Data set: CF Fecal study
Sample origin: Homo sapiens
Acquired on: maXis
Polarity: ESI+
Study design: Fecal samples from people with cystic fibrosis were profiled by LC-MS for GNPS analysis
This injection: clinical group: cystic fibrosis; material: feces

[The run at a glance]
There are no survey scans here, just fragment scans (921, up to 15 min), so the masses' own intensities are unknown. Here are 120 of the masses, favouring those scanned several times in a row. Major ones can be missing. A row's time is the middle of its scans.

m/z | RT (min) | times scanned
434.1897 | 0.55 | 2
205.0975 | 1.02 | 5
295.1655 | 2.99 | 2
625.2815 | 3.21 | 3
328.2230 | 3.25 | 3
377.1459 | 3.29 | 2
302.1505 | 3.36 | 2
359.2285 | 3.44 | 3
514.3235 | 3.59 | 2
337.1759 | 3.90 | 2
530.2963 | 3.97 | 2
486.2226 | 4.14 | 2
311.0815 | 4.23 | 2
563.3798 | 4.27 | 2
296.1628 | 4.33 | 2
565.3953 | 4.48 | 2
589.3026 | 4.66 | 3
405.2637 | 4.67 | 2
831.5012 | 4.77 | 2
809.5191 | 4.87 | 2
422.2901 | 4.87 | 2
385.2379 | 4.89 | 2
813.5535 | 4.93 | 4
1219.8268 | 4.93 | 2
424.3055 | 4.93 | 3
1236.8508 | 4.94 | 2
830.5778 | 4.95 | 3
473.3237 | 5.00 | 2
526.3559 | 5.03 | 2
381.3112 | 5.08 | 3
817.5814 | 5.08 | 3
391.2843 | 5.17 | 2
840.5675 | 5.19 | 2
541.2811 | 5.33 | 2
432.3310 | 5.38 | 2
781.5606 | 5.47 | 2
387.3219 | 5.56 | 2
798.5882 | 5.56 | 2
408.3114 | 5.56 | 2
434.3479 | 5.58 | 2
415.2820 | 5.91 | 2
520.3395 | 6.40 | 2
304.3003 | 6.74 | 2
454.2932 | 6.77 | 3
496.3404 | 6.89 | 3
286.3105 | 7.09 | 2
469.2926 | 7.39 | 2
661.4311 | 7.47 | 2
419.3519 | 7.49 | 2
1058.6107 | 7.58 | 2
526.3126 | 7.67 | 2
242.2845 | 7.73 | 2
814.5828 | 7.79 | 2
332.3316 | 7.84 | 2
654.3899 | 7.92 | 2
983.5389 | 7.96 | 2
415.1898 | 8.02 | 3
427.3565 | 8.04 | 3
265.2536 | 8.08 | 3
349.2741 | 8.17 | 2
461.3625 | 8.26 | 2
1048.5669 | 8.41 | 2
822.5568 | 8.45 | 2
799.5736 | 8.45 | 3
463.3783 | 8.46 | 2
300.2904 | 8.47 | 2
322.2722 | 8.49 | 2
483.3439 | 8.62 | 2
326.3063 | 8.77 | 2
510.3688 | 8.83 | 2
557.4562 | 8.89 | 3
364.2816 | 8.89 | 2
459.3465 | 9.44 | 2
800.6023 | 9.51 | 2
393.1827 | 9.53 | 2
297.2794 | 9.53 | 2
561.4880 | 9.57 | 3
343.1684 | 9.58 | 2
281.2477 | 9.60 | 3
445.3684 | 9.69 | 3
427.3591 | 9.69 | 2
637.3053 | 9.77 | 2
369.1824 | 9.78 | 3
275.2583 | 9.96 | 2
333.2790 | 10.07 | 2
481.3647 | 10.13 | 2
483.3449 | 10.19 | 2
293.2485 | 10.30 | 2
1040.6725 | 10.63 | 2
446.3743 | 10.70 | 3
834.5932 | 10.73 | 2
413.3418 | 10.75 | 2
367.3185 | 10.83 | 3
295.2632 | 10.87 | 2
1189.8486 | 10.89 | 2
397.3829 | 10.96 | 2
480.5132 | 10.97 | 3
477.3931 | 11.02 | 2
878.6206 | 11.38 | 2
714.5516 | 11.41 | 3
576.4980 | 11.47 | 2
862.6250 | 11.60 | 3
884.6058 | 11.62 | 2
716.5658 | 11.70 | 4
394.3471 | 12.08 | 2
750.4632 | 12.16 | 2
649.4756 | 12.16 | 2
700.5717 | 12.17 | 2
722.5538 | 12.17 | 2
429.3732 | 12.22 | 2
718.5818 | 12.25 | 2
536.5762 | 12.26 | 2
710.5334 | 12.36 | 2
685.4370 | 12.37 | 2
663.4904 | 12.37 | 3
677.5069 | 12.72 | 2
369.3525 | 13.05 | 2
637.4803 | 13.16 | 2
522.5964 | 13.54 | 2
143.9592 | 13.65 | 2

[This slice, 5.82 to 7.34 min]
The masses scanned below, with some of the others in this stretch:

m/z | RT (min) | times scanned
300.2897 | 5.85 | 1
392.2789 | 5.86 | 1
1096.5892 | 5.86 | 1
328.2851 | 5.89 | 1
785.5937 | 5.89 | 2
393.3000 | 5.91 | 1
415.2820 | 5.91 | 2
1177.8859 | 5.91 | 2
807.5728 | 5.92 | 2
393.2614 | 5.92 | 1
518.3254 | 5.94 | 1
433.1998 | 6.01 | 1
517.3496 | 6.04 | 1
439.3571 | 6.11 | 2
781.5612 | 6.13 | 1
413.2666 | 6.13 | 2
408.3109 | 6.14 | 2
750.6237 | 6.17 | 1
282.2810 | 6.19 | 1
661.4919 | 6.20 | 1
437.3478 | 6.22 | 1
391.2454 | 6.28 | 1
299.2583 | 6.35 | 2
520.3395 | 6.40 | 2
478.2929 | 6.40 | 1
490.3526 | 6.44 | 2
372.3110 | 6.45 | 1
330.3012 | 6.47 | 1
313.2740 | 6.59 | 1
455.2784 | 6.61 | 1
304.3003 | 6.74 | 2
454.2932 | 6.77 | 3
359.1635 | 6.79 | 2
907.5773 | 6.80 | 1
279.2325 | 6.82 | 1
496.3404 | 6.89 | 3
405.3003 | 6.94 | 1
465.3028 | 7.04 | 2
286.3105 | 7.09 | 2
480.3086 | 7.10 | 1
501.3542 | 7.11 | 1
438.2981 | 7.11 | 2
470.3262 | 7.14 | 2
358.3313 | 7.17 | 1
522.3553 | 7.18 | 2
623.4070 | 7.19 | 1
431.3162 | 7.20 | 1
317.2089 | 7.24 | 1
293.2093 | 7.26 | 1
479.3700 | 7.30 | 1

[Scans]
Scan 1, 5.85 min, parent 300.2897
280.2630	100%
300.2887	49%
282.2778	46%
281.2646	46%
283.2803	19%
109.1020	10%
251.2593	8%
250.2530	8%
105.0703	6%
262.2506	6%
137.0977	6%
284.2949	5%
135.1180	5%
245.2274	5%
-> The ion is C18H38NO2+.

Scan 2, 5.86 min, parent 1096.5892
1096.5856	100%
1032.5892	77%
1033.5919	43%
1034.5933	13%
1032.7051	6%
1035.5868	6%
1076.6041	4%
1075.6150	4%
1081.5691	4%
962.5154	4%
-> Tentatively CCC(C)C1N=C(O)C(CC(C)C)N=C(O)C(CC[S+](C)[O-])N=C(O)C(C(C)CC)N=C(O)C(C(C)C)N=C(O)C(Cc2ccccc2)N=C(O)C(Cc2ccccc2)N=C(O)C2CCCN2C(=O)C2CCCN2C1=O or a related isomer (C56H83N9O10S, [M+Na]+).
Peak formulas, by exact mass: 1096.5856 C56H83N9NaO10S+ (precursor); 1035.5868 C55H80N8NaO10+ (CH3NS lost)
Possible structures for C56H83N9O10S [M+Na]+ (probability): CCC(C)C1N=C(O)C(CC(C)C)N=C(O)C(CC[S+](C)[O-])N=C(O)C(C(C)CC)N=C(O)C(C(C)C)N=C(O)C(Cc2ccccc2)N=C(O)C(Cc2ccccc2)N=C(O)C2CCCN2C(=O)C2CCCN2C1=O: 26%; Cyclolinopeptide C, CCC(C)C1NC(=O)C(CC[S+](C)[O-])NC(=O)C(C(C)CC)NC(=O)C(C(C)C)NC(=O)C(Cc2ccccc2)NC(=O)C(Cc2ccccc2)NC(=O)C2CCCN2C(=O)C2CCCN2C(=O)C(C(C)CC)NC1=O: 14%; other: 60%

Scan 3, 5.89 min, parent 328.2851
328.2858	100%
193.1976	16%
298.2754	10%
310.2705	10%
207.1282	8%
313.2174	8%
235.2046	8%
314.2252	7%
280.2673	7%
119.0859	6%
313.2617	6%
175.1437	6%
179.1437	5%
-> Ion formula probably C19H38NO3+.

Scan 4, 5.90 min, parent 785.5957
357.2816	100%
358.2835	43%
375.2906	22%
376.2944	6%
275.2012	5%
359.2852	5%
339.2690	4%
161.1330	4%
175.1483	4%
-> The ion is C48H81O8+.

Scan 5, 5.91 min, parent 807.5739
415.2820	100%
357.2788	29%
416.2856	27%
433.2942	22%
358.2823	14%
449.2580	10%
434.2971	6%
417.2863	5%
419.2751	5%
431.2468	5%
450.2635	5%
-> The ion is C48H80NaO8+.
Peak formulas, by exact mass: 415.2820 C24H40NaO4+; 357.2788 C24H37O2+

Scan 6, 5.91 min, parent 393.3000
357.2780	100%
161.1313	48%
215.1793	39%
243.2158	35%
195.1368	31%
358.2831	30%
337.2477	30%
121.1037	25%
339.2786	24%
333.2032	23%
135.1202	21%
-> Tentatively ChenoDeoxyCholic acid, CC(CCC(=O)O)C1CCC2C3C(O)CC4CC(O)CCC4(C)C3CCC12C or a related isomer (C24H40O4, [M+H]+).

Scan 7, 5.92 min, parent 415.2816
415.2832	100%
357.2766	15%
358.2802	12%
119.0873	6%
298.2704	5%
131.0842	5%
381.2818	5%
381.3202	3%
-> Elutes with scan 6, and together they fit one molecule, C24H40O4, as [M+H]+ there and [M+Na]+ here. That would make the ion C24H40NaO4+.

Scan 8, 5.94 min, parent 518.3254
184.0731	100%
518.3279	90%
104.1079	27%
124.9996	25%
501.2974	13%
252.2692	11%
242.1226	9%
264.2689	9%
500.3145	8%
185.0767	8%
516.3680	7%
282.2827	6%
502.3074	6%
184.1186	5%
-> LPC 18:3, C26H48NO7P, [M+H]+; lysophosphatidylcholine by its class-specific fragments.
Peak formulas, by exact mass: 518.3279 C26H49NO7P+ (precursor); 501.2974 C26H46O7P+ (NH3 lost); 500.3145 C26H47NO6P+ (H2O lost); 264.2689 C18H34N+; 252.2692 C17H34N+; 184.0731 C5H15NO4P+; 124.9996 C2H6O4P+; 104.1079 C5H14NO+

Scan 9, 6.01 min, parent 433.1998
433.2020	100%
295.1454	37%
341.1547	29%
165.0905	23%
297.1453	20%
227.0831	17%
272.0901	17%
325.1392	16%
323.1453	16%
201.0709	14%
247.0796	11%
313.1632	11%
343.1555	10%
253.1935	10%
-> Not annotated.

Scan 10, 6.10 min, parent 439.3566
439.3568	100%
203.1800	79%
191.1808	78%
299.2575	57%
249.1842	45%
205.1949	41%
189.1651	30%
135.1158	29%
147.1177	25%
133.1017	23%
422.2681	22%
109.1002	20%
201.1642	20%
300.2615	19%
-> The ion is C30H47O2+. Class: Prenol lipids.
Peak formulas, by exact mass: 439.3568 C30H47O2+ (precursor); 249.1842 C16H25O2+; 205.1949 C15H25+; 203.1800 C15H23+; 201.1642 C15H21+; 147.1177 C11H15+; 133.1017 C10H13+

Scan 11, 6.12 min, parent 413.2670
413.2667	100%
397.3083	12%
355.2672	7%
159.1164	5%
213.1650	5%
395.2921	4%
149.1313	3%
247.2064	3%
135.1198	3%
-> C24H38NaO4+; most likely C24H38O4 as [M+Na]+. No structure assigned.

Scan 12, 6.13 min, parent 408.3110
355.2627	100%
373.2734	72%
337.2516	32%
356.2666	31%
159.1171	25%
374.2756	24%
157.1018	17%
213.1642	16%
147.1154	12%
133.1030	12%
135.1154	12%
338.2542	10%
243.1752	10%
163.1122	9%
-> Appears at about the same time as scan 11, and together they fit one molecule, C24H38O4, as [M+Na]+ there and [M+NH4]+ here. Tentatively 7alpha-hydroxy-3-oxo-5beta-cholan-24-oate, CC(CCC(=O)O)C1CCC2C3C(O)CC4CC(=O)CCC4(C)C3CCC12C or a related isomer (C24H38O4, [M+NH4]+). Class: Steroids and steroid derivatives.
Peak formulas, by exact mass: 373.2734 C24H37O3+ (H2O + NH3 lost); 355.2627 C24H35O2+ (2 H2O + NH3 lost); 337.2516 C24H33O+; 213.1642 C16H21+; 163.1122 C11H15O+; 159.1171 C12H15+; 157.1018 C12H13+
Possible structures for C24H38O4 [M+NH4]+ (probability): 7alpha-hydroxy-3-oxo-5beta-cholan-24-oate, CC(CCC(=O)O)C1CCC2C3C(O)CC4CC(=O)CCC4(C)C3CCC12C: 39%; 12alpha-hydroxy-3-oxo-5beta-cholan-24-oate, CC(CCC(=O)O)C1CCC2C3CCC4CC(=O)CCC4(C)C3CC(O)C12C: 24%; 3beta-Hydroxy-11-oxo-5beta-cholan-24-oic Acid, CC(CCC(=O)O)C1CCC2C3CCC4CC(O)CCC4(C)C3C(=O)CC12C: 6%; CC(CCC(=O)O)C1CCC2C3CC(=O)C4CC(O)CCC4(C)C3CCC12C: 5%; other: 26%

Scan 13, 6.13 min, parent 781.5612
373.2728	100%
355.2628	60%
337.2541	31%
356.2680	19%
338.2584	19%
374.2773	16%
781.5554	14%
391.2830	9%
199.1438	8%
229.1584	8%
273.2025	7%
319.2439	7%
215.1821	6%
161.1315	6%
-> Elutes with scan 12, and the two masses fit one molecule, C24H38O4, as [M+NH4]+ there and [2M+H]+ here. So this ion is probably C48H77O8+.
Peak formulas, by exact mass: 781.5554 C48H77O8+ (precursor); 391.2830 C24H39O4+; 373.2728 C24H37O3+; 355.2628 C24H35O2+; 337.2541 C24H33O+; 319.2439 C24H31+; 229.1584 C16H21O+

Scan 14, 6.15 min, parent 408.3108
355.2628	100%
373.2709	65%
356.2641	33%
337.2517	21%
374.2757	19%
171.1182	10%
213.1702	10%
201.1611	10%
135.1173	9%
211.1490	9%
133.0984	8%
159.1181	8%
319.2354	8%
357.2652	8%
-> Appears at about the same time as scan 11, and the two masses fit one molecule, C24H38O4, as [M+Na]+ there and [M+NH4]+ here. The ion is then C24H42NO4+.

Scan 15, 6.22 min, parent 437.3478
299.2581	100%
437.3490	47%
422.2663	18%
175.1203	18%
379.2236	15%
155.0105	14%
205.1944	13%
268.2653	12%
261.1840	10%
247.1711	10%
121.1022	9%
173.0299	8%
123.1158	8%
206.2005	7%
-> Ion formula probably C24H45N4O3+. A better scan would help confirm this.
Peak formulas, by exact mass: 437.3490 C24H45N4O3+ (precursor); 299.2581 C18H35O3+; 268.2653 C17H34NO+; 261.1840 C17H25O2+; 205.1944 C15H25+; 121.1022 C9H13+

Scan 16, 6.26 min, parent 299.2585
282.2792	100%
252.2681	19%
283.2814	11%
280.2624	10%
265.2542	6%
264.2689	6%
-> The ion is C18H35O3+. A better scan would help confirm this. Much of the strong signal is not assigned to this ion.

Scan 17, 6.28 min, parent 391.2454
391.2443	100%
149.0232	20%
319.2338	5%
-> Ion formula probably C21H36NaO5+. A better scan would help confirm this.
Peak formulas, by exact mass: 391.2443 C21H36NaO5+ (precursor); 149.0232 C8H5O3+

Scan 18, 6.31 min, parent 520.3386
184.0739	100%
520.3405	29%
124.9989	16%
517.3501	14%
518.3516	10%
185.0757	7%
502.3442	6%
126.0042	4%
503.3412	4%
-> Probably LPC 18:2, C26H50NO7P, as [M+H]+. A better scan would help confirm this.
Peak formulas, by exact mass: 520.3405 C26H51NO7P+ (precursor); 184.0739 C5H15NO4P+

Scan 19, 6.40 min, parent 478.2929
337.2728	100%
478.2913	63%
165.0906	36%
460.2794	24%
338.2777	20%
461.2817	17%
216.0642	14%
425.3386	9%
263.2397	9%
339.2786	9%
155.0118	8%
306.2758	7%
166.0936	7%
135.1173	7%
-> lysophosphatidylethanolamine; LPE 18:2; C23H44NO7P; [M+H]+.
Peak formulas, by exact mass: 478.2913 C23H45NO7P+ (precursor); 337.2728 C21H37O3+; 216.0642 C5H15NO6P+; 165.0906 C10H13O2+; 135.1173 C10H15+

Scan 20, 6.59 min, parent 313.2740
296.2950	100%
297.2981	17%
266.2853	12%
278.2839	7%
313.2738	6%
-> Ion formula probably C19H37O3+. Possibly formed in the source. Much of the strong signal is not assigned to this ion.

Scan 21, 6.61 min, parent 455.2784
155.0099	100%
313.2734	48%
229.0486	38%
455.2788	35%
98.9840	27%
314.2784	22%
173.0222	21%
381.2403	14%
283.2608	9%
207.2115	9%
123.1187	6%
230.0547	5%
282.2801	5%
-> A weak lead: LPG O-15:1, C21H43O8P, [M+H]+.
Peak formulas, by exact mass: 455.2788 C21H44O8P+ (precursor); 381.2403 C18H38O6P+ (C3H6O2 lost); 313.2734 C19H37O3+; 207.2115 C15H27+; 155.0099 C3H8O5P+; 98.9840 H4O4P+

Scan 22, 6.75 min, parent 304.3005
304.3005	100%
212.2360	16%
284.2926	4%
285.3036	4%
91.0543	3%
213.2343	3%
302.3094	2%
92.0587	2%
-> The ion is C21H38N+. A better scan would help confirm this.

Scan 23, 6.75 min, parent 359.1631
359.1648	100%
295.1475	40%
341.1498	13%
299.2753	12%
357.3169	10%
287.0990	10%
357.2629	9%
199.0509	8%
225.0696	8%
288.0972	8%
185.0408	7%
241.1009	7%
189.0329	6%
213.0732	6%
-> Tentatively O=C(O)CCCCCC(CCCC1SCC2NC(=O)NC21)C(=O)O (C16H26N2O5S, [M+H]+). A better scan would help confirm this.
Peak formulas, by exact mass: 359.1648 C16H27N2O5S+ (precursor); 295.1475 C15H23N2O2S+ (CH2O2 + H2O lost); 287.0990 C16H17NO2S+•; 241.1009 C11H17N2O2S+; 225.0696 C10H13N2O2S+; 213.0732 C14H13S+
Possible structures for C16H26N2O5S [M+H]+ (probability): O=C(O)CCCCCC(CCCC1SCC2NC(=O)NC21)C(=O)O: 59%; other: 41%

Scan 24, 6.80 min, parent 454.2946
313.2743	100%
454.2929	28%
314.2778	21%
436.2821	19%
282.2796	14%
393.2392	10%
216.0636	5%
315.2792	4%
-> Level 3: LPE 16:0 | C21H44NO7P | [M+H]+.
Peak formulas, by exact mass: 454.2929 C21H45NO7P+ (precursor); 436.2821 C21H43NO6P+ (H2O lost); 393.2392 C19H38O6P+ (C2H7NO lost); 313.2743 C19H37O3+; 282.2796 C18H36NO+; 216.0636 C5H15NO6P+

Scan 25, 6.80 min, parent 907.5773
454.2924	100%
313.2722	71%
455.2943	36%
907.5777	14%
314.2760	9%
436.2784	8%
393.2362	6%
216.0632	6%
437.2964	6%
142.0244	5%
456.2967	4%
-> Elutes with scan 24, and the two masses fit one molecule, C21H44NO7P, as [M+H]+ there and [2M+H]+ here. That would make the ion C42H89N2O14P2+.
Peak formulas, by exact mass: 907.5777 C42H89N2O14P2+ (precursor); 454.2924 C21H45NO7P+; 313.2722 C19H37O3+; 216.0632 C5H15NO6P+

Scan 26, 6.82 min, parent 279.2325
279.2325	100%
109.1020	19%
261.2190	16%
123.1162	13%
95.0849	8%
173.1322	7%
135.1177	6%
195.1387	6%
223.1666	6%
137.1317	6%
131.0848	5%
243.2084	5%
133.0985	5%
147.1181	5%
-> The ion is C18H31O2+.
Peak formulas, by exact mass: 279.2325 C18H31O2+ (precursor); 195.1387 C12H19O2+ (C6H12 lost); 137.1317 C10H17+; 135.1177 C10H15+; 131.0848 C10H11+; 123.1162 C9H15+; 109.1020 C8H13+; 95.0849 C7H11+

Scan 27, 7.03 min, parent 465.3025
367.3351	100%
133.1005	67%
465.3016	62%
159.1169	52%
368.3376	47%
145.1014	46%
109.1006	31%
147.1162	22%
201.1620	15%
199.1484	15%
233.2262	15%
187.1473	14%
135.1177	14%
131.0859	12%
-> Ion formula probably C27H45O4S+. A better scan would help confirm this.
Peak formulas, by exact mass: 465.3016 C27H45O4S+ (precursor); 367.3351 C27H43+ (H2O4S lost); 233.2262 C17H29+; 199.1484 C15H19+; 187.1473 C14H19+; 159.1169 C12H15+; 147.1162 C11H15+; 145.1014 C11H13+; 135.1177 C10H15+; 133.1005 C10H13+; 131.0859 C10H11+; 109.1006 C8H13+
Possible structures (probability): Vitamin D3 sulfoconjugate, C=C1CCC(OS(=O)(=O)O)CC1=CC=C1CCCC2(C)C1CCC2C(C)CCCC(C)C as [M+H]+: 6%; CC(C)CCCC(C)C1CCC2C3CC=C4CCCC5(OS(=O)(=O)O5)C4(C)C3CCC12C as [M+H]+: 4%; CC(C)CCCC(C)C1CCC2C3C(O)C=C4CC(OS(=O)(=O)O)CCC4(C)C3CCC12C as [M+H-H2O]+: 4%; cholesta-5,7-dien-3beta-ol 3-sulfate, CC(C)CCCC(C)C1CCC2C3=CC=C4CC(OS(=O)(=O)O)CCC4(C)C3CCC21C as [M+H]+: 4%; other: 82%

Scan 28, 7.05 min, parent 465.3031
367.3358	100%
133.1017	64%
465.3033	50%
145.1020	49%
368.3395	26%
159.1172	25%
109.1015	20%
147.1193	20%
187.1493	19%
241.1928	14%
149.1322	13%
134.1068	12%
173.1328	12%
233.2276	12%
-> Ion formula probably C27H45O4S+. A better scan would help confirm this.
Peak formulas, by exact mass: 465.3033 C27H45O4S+ (precursor); 367.3358 C27H43+ (H2O4S lost); 233.2276 C17H29+; 187.1493 C14H19+; 173.1328 C13H17+; 159.1172 C12H15+; 149.1322 C11H17+; 145.1020 C11H13+; 133.1017 C10H13+; 109.1015 C8H13+
Possible structures (probability): Vitamin D3 sulfoconjugate, C=C1CCC(OS(=O)(=O)O)CC1=CC=C1CCCC2(C)C1CCC2C(C)CCCC(C)C as [M+H]+: 6%; CC(C)CCCC(C)C1CCC2C3CC=C4CCCC5(OS(=O)(=O)O5)C4(C)C3CCC12C as [M+H]+: 4%; CC(C)CCCC(C)C1CCC2C3C(O)C=C4CC(OS(=O)(=O)O)CCC4(C)C3CCC12C as [M+H-H2O]+: 4%; cholesta-5,7-dien-3beta-ol 3-sulfate, CC(C)CCCC(C)C1CCC2C3=CC=C4CC(OS(=O)(=O)O)CCC4(C)C3CCC21C as [M+H]+: 4%; other: 82%

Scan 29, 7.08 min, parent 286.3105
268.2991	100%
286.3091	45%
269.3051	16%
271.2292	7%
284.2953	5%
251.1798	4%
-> A weak lead: SPB 18:0;O, C18H39NO, [M+H]+.
Peak formulas, by exact mass: 286.3091 C18H40NO+ (precursor); 268.2991 C18H38N+ (H2O lost)

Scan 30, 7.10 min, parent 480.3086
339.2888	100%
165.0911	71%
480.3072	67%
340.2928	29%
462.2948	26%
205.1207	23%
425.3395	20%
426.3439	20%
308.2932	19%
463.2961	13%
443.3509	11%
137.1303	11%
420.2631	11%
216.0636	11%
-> LPE 18:1, C23H46NO7P, [M+H]+; lysophosphatidylethanolamine by its class-specific fragments.
Peak formulas, by exact mass: 480.3072 C23H47NO7P+ (precursor); 339.2888 C21H39O3+; 308.2932 C20H38NO+; 216.0636 C5H15NO6P+; 165.0911 C10H13O2+

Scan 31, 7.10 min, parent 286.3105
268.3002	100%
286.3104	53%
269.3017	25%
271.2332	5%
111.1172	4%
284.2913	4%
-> Tentatively 1-aminooctadecan-4-ol, CCCCCCCCCCCCCCC(O)CCCN or a related isomer (C18H39NO, [M+H]+).
Peak formulas, by exact mass: 286.3104 C18H40NO+ (precursor); 268.3002 C18H38N+ (H2O lost); 111.1172 C8H15+

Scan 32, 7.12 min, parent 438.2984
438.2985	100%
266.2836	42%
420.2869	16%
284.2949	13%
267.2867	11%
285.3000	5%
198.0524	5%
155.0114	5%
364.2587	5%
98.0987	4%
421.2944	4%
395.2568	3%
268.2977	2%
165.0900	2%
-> Tentative: LPE O-16:1 (C21H44NO6P, [M+H]+). Compound class: ether lysophosphatidylethanolamine.
Peak formulas, by exact mass: 438.2985 C21H45NO6P+ (precursor); 420.2869 C21H43NO5P+ (H2O lost); 284.2949 C18H38NO+; 266.2836 C18H36N+; 198.0524 C5H13NO5P+; 155.0114 C3H8O5P+

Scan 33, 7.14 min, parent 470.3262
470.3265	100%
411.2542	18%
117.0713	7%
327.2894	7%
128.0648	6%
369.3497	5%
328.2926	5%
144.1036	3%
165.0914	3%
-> Ion formula probably C29H44NO4+. A better scan would help confirm this.
Peak formulas, by exact mass: 470.3265 C29H44NO4+ (precursor); 411.2542 C26H35O4+ (C3H9N lost); 327.2894 C20H39O3+; 165.0914 C10H13O2+

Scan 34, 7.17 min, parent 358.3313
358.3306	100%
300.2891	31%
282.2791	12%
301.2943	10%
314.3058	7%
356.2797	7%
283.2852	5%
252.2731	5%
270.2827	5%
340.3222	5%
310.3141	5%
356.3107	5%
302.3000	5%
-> The ion is C21H44NO3+.
Peak formulas, by exact mass: 358.3306 C21H44NO3+ (precursor); 340.3222 C21H42NO2+ (H2O lost); 314.3058 C19H40NO2+ (C2H4O lost); 300.2891 C18H38NO2+ (C3H6O lost); 282.2791 C18H36NO+ (C3H8O2 lost)

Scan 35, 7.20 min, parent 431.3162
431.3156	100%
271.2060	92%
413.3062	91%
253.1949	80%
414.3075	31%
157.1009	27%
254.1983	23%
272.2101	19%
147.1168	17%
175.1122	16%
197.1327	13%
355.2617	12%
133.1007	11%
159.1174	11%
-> Level 3: related to the [M+H]+ ion of diosgenin, CC1CCC2(OC1)OC1CC3C4CC=C5CC(O)CCC5(C)C4CCC3(C)C1C2C, with +O (+15.9949 Da). 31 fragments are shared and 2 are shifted. So [M+H]+ of C27H42O4. The scaffold is a hypothesis.
Peak formulas, by exact mass: 431.3156 C27H43O4+ (precursor); 271.2060 C19H27O+; 253.1949 C19H25+; 197.1327 C15H17+; 175.1122 C12H15O+; 159.1174 C12H15+; 157.1009 C12H13+; 147.1168 C11H15+; 133.1007 C10H13+

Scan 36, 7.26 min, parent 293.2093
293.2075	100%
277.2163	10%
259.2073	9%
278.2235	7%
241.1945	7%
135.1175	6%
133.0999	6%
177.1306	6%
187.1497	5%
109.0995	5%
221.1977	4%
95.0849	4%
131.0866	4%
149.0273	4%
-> The ion is C16H30NaO3+. This ion alone may not settle the call.

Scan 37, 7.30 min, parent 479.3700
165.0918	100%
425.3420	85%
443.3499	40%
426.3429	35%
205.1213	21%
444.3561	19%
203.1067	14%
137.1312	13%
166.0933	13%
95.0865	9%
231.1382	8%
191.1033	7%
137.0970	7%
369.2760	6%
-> C29H51O5+; most likely C29H50O5 as [M+H]+. No structure assigned. Class: Prenol lipids.
Peak formulas, by exact mass: 443.3499 C29H47O3+ (2 H2O lost); 425.3420 C29H45O2+ (3 H2O lost); 231.1382 C15H19O2+; 205.1213 C13H17O2+; 203.1067 C13H15O2+; 165.0918 C10H13O2+; 137.0970 C9H13O+; 95.0865 C7H11+
Possible structures for C29H50O5 [M+H]+ (probability): Cc1c(C)c2c(c(C)c1O)CCC(C)(CCCC(C)CCCC(C)(O)CCC(O)C(C)(C)O)O2: 29%; Cc1c(C)c2c(c(C)c1O)CCC(C)(CCCC(CO)CCCC(CO)CCCC(C)CO)O2: 7%; CCC(O)C(O)CCC(C)(O)CCCC(C)CCCC1(C)CCc2c(C)c(O)c(C)c(C)c2O1: 6%; other: 58%

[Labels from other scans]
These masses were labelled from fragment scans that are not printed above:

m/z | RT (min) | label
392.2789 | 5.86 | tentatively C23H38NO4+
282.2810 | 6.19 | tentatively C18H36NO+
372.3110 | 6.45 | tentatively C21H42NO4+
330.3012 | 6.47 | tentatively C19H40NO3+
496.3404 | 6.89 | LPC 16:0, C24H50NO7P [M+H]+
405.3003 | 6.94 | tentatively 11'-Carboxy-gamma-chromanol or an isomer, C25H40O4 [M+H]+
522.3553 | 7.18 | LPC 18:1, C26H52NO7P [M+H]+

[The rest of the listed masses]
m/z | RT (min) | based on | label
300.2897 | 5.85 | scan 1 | probably C18H38NO2+
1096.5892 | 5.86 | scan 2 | tentatively CCC(C)C1N=C(O)C(CC(C)C)N=C(O)C(CC[S+](C)[O-])N=C(O)C(C(C)CC)N=C(O)C(C(C)C)N=C(O)C(Cc2ccccc2)N=C(O)C(Cc2ccccc2)N=C(O)C2CCCN2C(=O)C2CCCN2C1=O or an isomer, C56H83N9O10S [M+Na]+
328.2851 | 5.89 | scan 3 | tentatively C19H38NO3+
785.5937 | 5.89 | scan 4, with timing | probably [2M+H]+ of the molecule that gives 393.3000 (tentatively ChenoDeoxyCholic acid or an isomer)
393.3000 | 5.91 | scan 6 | tentatively ChenoDeoxyCholic acid or an isomer, C24H40O4 [M+H]+
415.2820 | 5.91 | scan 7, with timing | probably [M+Na]+ of the molecule that gives 393.3000 (tentatively ChenoDeoxyCholic acid or an isomer)
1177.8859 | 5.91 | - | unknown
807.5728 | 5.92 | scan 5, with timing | probably [2M+Na]+ of the molecule that gives 393.3000 (tentatively ChenoDeoxyCholic acid or an isomer)
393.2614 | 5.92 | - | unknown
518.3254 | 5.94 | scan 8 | LPC 18:3, C26H48NO7P [M+H]+
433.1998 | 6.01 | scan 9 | unknown
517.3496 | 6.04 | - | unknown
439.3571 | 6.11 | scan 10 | C30H47O2+
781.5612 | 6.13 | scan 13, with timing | probably [2M+H]+ of the molecule that gives 408.3109 (tentatively 7alpha-hydroxy-3-oxo-5beta-cholan-24-oate or an isomer)
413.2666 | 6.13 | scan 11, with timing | probably [M+Na]+ of the molecule that gives 408.3109 (tentatively 7alpha-hydroxy-3-oxo-5beta-cholan-24-oate or an isomer)
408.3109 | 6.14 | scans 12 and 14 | tentatively 7alpha-hydroxy-3-oxo-5beta-cholan-24-oate or an isomer, C24H38O4 [M+NH4]+
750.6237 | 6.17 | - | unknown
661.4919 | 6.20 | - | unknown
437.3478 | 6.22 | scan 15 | tentatively C24H45N4O3+
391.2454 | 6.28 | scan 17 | tentatively C21H36NaO5+
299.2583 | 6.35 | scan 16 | probably C18H35O3+ (the spectrum may be mixed)
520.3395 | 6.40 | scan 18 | likely LPC 18:2, C26H50NO7P [M+H]+
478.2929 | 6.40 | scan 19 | LPE 18:2, C23H44NO7P [M+H]+
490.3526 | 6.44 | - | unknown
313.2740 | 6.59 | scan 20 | tentatively C19H37O3+ (the spectrum may be mixed)
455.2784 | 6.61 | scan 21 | tentatively LPG O-15:1, C21H43O8P [M+H]+
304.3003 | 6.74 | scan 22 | probably C21H38N+
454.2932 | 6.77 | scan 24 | LPE 16:0, C21H44NO7P [M+H]+
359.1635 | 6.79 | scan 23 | tentatively O=C(O)CCCCCC(CCCC1SCC2NC(=O)NC21)C(=O)O, C16H26N2O5S [M+H]+
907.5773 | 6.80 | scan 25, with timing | probably [2M+H]+ of the molecule that gives 454.2932 (LPE 16:0)
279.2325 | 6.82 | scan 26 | C18H31O2+
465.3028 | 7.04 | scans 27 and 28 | tentatively C27H45O4S+
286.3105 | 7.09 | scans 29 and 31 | tentatively SPB 18:0;O, C18H39NO [M+H]+
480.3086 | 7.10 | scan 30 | LPE 18:1, C23H46NO7P [M+H]+
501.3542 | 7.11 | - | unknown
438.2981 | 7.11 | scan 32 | tentatively LPE O-16:1 or an isomer, C21H44NO6P [M+H]+
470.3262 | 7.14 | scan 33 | tentatively C29H44NO4+
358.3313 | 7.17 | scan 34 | C21H44NO3+
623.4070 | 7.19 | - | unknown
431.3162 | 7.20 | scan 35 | probably C27H42O4 [M+H]+
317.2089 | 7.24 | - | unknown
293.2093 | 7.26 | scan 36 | probably C16H30NaO3+
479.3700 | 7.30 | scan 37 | probably C29H50O5 [M+H]+

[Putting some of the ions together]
- At 5.91 min, 4 masses probably come from one molecule, tentatively ChenoDeoxyCholic acid or an isomer (C24H40O4): 393.3000 [M+H]+, 415.2820 [M+Na]+, 785.5937 [2M+H]+ and 807.5728 [2M+Na]+.
- At 6.14 min, 3 masses probably come from one molecule, tentatively 7alpha-hydroxy-3-oxo-5beta-cholan-24-oate or an isomer (C24H38O4): 408.3109 [M+NH4]+, 413.2666 [M+Na]+ and 781.5612 [2M+H]+.
- At 6.77 min, 2 masses probably come from one molecule, LPE 16:0 (C21H44NO7P): 454.2932 [M+H]+ and 907.5773 [2M+H]+.